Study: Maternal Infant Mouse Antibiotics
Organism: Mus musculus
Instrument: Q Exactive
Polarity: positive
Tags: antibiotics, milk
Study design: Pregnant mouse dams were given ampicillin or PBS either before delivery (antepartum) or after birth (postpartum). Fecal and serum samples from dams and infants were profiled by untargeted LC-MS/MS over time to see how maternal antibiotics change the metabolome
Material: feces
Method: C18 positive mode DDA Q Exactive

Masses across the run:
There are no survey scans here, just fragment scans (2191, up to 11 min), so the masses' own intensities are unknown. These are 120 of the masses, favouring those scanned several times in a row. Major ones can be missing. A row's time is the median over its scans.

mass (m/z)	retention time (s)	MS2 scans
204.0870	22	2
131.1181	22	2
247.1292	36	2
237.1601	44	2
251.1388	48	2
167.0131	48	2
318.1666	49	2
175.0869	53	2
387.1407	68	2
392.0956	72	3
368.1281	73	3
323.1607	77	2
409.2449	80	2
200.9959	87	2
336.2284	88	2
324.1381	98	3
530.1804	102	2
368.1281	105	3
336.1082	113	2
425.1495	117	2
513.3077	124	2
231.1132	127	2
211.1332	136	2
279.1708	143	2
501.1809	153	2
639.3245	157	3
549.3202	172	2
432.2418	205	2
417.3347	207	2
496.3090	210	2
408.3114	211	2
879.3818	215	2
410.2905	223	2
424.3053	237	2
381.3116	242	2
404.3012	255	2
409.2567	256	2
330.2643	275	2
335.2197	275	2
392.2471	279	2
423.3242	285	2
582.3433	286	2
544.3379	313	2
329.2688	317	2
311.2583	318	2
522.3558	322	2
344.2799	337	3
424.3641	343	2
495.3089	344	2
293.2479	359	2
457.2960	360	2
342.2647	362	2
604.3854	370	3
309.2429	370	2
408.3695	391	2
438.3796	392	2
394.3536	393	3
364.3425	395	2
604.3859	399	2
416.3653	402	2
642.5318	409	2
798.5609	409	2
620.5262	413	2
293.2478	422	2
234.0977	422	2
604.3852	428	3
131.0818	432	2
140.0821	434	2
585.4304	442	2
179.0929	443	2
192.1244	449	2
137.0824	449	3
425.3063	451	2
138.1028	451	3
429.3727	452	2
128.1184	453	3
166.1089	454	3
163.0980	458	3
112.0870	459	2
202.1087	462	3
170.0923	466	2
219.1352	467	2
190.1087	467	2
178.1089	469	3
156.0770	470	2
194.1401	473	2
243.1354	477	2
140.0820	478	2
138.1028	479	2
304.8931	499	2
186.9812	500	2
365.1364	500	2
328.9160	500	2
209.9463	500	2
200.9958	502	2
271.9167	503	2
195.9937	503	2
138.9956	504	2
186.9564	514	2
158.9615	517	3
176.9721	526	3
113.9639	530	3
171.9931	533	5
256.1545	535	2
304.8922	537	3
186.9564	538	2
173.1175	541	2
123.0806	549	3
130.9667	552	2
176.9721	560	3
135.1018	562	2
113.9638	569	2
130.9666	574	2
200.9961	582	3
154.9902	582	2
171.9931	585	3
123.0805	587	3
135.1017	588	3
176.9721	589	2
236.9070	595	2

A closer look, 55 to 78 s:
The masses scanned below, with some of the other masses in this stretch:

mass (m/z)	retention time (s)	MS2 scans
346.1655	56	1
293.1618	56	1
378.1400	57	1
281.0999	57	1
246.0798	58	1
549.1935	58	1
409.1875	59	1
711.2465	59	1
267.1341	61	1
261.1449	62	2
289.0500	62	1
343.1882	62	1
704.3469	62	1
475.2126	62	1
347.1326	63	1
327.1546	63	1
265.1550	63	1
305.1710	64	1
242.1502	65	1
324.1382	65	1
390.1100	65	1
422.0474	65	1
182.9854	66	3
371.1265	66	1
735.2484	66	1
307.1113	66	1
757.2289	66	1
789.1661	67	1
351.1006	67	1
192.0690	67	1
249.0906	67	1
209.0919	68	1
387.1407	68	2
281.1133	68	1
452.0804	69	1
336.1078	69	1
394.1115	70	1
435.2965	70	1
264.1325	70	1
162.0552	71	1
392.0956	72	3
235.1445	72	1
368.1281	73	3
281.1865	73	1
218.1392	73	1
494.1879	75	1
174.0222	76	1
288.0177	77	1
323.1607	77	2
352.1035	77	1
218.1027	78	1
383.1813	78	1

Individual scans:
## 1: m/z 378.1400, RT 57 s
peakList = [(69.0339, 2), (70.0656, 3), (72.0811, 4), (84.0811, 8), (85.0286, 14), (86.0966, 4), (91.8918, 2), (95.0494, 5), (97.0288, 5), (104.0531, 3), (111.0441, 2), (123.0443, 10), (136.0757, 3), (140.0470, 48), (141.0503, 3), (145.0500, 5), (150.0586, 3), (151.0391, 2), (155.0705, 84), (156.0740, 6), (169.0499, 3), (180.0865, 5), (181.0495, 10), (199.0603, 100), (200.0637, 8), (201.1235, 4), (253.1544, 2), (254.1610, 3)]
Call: Composition C15H24NO10+; not identified further. Class: Tannins.

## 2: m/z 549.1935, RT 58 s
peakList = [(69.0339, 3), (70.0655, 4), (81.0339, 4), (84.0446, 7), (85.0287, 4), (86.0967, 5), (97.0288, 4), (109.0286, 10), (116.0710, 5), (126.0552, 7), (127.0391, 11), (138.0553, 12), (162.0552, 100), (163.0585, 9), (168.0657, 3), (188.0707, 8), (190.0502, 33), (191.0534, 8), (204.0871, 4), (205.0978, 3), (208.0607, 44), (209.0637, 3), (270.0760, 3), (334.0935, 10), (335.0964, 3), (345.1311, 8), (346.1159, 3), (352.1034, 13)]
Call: C22H33N2O14+; most likely C22H29NO14 as [M+NH4]+. No structure assigned.

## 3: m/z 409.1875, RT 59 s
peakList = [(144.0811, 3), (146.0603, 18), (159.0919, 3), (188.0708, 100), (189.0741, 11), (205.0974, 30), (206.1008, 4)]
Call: Assigned product ions: 205.0974 C11H13N2O2+, 188.0708 C11H10NO2+, 146.0603 C9H8NO+. Composition C22H25N4O4+; not identified further.

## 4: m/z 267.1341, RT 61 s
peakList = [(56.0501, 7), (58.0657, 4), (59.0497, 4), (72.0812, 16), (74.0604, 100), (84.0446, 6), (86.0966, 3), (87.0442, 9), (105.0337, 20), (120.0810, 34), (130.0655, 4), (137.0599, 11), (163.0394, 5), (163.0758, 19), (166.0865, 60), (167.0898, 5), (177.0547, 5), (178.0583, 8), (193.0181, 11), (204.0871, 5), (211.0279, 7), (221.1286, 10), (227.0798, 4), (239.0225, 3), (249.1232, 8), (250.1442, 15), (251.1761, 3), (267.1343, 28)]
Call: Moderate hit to H-Thr-Phe-OH, CC(O)C(N)C(=O)NC(Cc1ccccc1)C(=O)O; C13H18N2O4 as [M+H]+. The formula is firmer than the structure.

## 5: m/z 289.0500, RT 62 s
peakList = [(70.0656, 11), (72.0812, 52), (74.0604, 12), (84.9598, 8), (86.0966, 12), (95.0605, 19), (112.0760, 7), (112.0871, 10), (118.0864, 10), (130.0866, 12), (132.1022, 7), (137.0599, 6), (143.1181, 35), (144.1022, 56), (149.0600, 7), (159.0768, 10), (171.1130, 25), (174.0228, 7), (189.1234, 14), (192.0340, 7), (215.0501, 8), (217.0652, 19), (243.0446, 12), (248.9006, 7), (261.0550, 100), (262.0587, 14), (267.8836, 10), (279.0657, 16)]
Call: Neutral losses: CO to 261.0550, CH2O2 to 243.0446. Low-mass fragments fit 130.0866 C6H12NO2+, 95.0605 C5H7N2+, 86.0966 C5H12N+, 74.0604 C3H8NO+, 72.0812 C4H10N+. Formula: undetermined. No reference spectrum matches.

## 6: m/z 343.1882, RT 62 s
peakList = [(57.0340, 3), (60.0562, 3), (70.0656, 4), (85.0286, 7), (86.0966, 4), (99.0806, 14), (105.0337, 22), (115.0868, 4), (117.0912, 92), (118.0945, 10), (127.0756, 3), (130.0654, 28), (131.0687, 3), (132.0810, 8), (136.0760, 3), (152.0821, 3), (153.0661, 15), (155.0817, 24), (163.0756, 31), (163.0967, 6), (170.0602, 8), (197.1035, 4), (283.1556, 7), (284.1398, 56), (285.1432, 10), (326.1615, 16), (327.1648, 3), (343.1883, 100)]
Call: Neutral losses: NH3 to 326.1615. Assigned product ions: 284.1398 C16H18N3O2+, 163.0756 C10H11O2+, 130.0654 C9H8N+, 117.0912 C6H13O2+. Best ion formula, uncertain: C17H23N6O2+.
Structure candidates for C17H22N6O2 [M+H]+, most likely first:
- NC(N)=NCCCC1NC(=O)C(Cc2c[nH]c3ccccc23)NC1=O: 35%
- something else: 65%

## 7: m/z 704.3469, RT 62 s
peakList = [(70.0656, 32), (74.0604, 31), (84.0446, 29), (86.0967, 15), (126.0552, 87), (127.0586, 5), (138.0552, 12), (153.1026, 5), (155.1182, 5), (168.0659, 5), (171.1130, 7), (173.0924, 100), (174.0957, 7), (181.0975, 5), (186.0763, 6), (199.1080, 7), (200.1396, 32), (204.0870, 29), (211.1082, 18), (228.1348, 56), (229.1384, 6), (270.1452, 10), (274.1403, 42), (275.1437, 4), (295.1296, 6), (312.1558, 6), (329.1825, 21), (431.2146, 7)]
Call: Assigned ions: 228.1348 C10H18N3O3+, 173.0924 C7H13N2O3+, 126.0552 C6H8NO2+. C29H50N7O13+; most likely C29H49N7O13 as [M+H]+. No structure assigned. Class: Carboxylic acids and derivatives.

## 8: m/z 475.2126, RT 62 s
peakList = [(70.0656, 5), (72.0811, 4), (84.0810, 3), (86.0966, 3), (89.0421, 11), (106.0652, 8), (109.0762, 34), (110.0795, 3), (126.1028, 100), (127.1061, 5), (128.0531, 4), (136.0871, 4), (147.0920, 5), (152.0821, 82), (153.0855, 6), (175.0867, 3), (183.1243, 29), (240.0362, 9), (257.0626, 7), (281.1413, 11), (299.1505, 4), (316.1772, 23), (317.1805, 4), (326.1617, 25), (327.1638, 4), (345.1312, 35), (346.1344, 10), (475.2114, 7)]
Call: Low-mass fragments fit 152.0821 C7H10N3O+, 126.1028 C6H12N3+, 109.0762 C6H9N2+, 106.0652 C7H8N+, 70.0656 C4H8N+. Tentative formulas, best first: C22H31N6O4S+, score 0.16. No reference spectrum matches.

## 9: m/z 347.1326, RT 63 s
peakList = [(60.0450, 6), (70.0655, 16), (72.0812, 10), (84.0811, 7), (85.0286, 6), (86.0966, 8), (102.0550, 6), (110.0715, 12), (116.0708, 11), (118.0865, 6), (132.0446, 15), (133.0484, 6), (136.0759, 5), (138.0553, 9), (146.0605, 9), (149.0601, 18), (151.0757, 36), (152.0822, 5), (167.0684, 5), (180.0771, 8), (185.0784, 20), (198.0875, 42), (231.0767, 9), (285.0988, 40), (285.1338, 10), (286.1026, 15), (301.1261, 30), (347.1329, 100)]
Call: Neutral losses: CH2O2 to 301.1261, C6H12O6 to 167.0684. Low-mass fragments fit 151.0757 C9H11O2+, 116.0708 C5H10NO2+, 110.0715 C5H8N3+, 72.0812 C4H10N+, 70.0655 C4H8N+. Formula: undetermined. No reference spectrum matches.

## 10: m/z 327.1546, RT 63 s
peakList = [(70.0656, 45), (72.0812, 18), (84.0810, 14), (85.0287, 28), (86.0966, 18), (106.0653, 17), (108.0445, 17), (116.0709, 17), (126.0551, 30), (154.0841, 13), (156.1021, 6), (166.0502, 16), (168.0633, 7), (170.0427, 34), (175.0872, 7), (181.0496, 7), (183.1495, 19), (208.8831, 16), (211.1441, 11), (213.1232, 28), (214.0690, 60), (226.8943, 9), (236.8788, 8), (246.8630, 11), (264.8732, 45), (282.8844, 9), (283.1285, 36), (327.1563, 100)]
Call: Low-mass fragments fit 126.0551 C6H8NO2+, 86.0966 C5H12N+, 85.0287 C4H5O2+, 72.0812 C4H10N+, 70.0656 C4H8N+. Formula: undetermined. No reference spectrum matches.

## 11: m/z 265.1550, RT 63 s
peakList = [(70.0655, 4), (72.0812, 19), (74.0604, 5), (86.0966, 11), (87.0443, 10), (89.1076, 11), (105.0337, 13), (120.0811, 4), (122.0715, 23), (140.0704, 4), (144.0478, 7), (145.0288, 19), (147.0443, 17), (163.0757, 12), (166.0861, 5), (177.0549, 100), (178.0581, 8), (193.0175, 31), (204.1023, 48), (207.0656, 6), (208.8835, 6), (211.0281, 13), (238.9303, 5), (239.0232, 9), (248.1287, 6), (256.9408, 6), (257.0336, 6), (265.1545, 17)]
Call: Best ion formula, uncertain: C14H21N2O3+. Another ion of the same compound would help confirm this.

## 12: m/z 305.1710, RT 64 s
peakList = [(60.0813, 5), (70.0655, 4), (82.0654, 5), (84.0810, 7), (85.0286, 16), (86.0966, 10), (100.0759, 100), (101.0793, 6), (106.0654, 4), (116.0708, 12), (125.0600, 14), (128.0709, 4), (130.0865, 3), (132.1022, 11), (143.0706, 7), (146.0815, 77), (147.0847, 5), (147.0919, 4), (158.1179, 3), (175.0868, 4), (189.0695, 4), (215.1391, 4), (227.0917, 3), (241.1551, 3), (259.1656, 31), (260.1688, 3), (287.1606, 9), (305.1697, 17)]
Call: Fragments: 146.0815 C6H12NO3+, 100.0759 C5H10NO+. C13H25N2O6+; most likely C13H24N2O6 as [M+H]+. No structure assigned. Class: Carboxylic acids and derivatives.

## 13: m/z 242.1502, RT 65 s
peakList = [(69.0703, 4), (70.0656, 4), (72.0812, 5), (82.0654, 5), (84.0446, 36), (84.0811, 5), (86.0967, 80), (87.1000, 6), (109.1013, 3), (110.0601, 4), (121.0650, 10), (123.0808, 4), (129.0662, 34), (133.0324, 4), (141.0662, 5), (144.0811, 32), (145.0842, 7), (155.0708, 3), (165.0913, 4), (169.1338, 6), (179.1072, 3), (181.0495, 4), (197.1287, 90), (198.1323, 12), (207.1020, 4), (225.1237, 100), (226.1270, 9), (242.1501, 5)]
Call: Neutral losses: NH3 to 225.1237, CH3NO to 197.1287. Fragment formulas: 225.1237 C11H17N2O3+, 197.1287 C10H17N2O2+. [M+H]+ of C11H19N3O3; a weak lead is CC(C)CC1NC(=O)C(CCC(N)=O)NC1=O or something close to it.

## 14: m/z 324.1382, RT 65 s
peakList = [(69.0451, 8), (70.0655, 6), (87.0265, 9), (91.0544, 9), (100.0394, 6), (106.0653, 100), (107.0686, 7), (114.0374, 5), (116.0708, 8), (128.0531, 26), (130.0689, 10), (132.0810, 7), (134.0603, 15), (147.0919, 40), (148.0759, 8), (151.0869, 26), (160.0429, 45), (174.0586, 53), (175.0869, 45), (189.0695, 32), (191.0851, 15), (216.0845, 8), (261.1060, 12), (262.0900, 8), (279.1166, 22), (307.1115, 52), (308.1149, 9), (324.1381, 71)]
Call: Fragment formulas: 307.1115 C15H19N2O3S+, 175.0869 C10H11N2O+, 174.0586 C7H12NO2S+, 160.0429 C6H10NO2S+, 147.0919 C9H11N2+, 106.0653 C7H8N+. Composition C15H22N3O3S+; not identified further. Class: Carboxylic acids and derivatives.

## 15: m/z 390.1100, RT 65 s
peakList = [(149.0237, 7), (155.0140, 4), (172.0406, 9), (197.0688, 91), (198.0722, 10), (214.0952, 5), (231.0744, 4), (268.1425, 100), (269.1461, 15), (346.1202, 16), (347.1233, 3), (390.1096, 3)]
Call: Neutral losses: CO2 to 346.1202. [M+Na]+ of C16H21N3O5S; a weak lead is CC1(C)SC(C(NC(=O)C(N)c2ccccc2)C(=O)O)NC1C(=O)O or something close to it.

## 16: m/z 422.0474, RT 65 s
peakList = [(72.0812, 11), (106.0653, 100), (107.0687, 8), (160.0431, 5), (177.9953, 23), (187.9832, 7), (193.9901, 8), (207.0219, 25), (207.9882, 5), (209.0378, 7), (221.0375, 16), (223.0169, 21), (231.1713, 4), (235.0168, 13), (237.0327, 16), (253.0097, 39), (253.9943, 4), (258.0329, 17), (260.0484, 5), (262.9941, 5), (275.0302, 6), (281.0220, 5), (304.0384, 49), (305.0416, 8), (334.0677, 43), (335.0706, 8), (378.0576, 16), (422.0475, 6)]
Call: Neutral losses: CO2 to 378.0576. Low-mass fragments fit 106.0653 C7H8N+, 72.0812 C4H10N+. Formula: undetermined. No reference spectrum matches.

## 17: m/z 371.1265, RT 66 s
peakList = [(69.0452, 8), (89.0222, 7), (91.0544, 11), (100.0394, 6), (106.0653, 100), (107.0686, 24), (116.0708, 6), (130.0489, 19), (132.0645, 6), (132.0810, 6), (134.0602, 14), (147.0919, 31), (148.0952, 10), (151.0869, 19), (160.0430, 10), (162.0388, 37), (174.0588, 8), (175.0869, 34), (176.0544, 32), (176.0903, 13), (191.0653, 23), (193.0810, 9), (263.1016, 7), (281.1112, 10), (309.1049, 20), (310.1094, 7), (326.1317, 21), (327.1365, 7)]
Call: Low-mass fragments fit 151.0869 C8H11N2O+, 147.0919 C9H11N2+, 106.0653 C7H8N+, 91.0544 C7H7+, 69.0452 C3H5N2+. Formula: undetermined. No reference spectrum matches.

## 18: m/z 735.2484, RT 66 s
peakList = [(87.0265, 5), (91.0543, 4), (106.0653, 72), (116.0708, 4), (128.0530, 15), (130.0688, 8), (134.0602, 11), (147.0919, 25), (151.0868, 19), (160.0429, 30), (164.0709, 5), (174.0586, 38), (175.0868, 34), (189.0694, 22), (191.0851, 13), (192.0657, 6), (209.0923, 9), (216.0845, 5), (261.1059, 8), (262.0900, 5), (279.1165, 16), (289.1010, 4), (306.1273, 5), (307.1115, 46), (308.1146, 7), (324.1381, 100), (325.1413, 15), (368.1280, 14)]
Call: Best ion formula, uncertain: C32H43N6O10S2+.

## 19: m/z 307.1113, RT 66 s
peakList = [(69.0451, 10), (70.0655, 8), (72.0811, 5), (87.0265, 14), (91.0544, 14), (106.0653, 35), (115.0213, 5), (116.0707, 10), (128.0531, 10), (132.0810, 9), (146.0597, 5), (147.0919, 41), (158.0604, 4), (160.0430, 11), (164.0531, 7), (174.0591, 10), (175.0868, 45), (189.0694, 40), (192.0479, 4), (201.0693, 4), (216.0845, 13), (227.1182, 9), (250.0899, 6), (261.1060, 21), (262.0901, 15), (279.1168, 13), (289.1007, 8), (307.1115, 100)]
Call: Best ion formula, uncertain: C15H19N2O3S+.

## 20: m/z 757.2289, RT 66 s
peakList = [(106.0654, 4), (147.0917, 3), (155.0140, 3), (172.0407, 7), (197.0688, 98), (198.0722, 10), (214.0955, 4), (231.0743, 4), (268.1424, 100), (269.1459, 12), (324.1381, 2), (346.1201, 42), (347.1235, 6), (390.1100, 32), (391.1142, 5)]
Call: Comes out with scan 15, and the two masses fit one molecule, C16H21N3O5S, as [M+Na]+ there and [2M+Na]+ here. That would make the ion C32H42N6NaO10S2+.

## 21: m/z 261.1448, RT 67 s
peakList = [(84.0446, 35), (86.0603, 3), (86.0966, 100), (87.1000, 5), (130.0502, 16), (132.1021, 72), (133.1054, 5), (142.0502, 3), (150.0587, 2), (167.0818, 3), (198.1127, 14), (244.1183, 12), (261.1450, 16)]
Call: Marker ions: 86.0966 leucine/isoleucine immonium. Putatively gamma-Glutamylleucine (C11H20N2O5, [M+H]+): C(CC(C)C)(N=C(O)CCC(N)C(=O)O)C(=O)O Stereochemistry is not determined.

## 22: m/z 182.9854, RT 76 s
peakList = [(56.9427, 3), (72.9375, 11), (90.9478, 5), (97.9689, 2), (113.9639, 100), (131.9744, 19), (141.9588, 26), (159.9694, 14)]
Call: Likely inorganic or metal-containing ion.

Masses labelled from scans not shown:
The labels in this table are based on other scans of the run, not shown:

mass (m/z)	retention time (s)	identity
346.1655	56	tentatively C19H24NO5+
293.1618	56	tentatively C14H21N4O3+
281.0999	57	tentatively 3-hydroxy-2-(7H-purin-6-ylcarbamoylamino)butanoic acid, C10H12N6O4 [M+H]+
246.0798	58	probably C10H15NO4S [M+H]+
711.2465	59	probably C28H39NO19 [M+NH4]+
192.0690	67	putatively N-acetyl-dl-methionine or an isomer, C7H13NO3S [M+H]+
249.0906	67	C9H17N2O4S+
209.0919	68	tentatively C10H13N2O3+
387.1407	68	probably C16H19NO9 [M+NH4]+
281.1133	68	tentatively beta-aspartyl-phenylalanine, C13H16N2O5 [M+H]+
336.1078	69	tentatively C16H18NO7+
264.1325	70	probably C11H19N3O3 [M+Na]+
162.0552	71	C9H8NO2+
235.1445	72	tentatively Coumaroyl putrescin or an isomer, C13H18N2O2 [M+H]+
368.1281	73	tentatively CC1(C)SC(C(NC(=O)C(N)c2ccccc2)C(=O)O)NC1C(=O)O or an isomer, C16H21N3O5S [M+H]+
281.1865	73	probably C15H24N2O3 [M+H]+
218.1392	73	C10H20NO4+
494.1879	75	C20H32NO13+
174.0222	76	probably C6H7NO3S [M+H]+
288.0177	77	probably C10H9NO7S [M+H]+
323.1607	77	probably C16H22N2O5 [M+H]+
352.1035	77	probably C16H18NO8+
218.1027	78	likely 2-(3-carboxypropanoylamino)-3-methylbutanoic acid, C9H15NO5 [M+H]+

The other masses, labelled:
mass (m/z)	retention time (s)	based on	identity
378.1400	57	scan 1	C15H24NO10+
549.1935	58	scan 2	probably C22H29NO14 [M+NH4]+
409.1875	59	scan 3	C22H25N4O4+
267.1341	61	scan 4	tentatively H-Thr-Phe-OH or an isomer, C13H18N2O4 [M+H]+
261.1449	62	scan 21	putatively gamma-Glutamylleucine or an isomer, C11H20N2O5 [M+H]+
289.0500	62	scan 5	unknown
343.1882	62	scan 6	tentatively C17H23N6O2+
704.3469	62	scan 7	probably C29H49N7O13 [M+H]+
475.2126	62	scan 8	unknown
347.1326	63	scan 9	unknown
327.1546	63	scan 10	unknown
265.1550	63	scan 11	tentatively C14H21N2O3+
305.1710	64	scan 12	probably C13H24N2O6 [M+H]+
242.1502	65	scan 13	tentatively CC(C)CC1NC(=O)C(CCC(N)=O)NC1=O or an isomer, C11H19N3O3 [M+H]+
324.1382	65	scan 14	C15H22N3O3S+
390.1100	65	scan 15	tentatively CC1(C)SC(C(NC(=O)C(N)c2ccccc2)C(=O)O)NC1C(=O)O or an isomer, C16H21N3O5S [M+Na]+
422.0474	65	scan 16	unknown
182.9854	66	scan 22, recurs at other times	probably an inorganic or metal-containing ion (perhaps background, or a peak's tail)
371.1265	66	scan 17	unknown
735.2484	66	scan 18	tentatively C32H43N6O10S2+
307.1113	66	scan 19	tentatively C15H19N2O3S+
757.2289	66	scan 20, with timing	probably [2M+Na]+ of the molecule that gives 390.1100 (C16H21N3O5S)
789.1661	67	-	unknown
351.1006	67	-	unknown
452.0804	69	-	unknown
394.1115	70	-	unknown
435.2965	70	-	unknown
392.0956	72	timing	probably [M+Na]+ of the molecule that gives 387.1407 (C16H19NO9)
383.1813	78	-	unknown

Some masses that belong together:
- At 65 s, 2 masses probably come from one molecule, tentatively CC1(C)SC(C(NC(=O)C(N)c2ccccc2)C(=O)O)NC1C(=O)O or an isomer (C16H21N3O5S): 390.1100 [M+Na]+ and 757.2289 [2M+Na]+.
- At 68 s, 2 masses probably come from one molecule, C16H19NO9: 387.1407 [M+NH4]+ and 392.0956 [M+Na]+.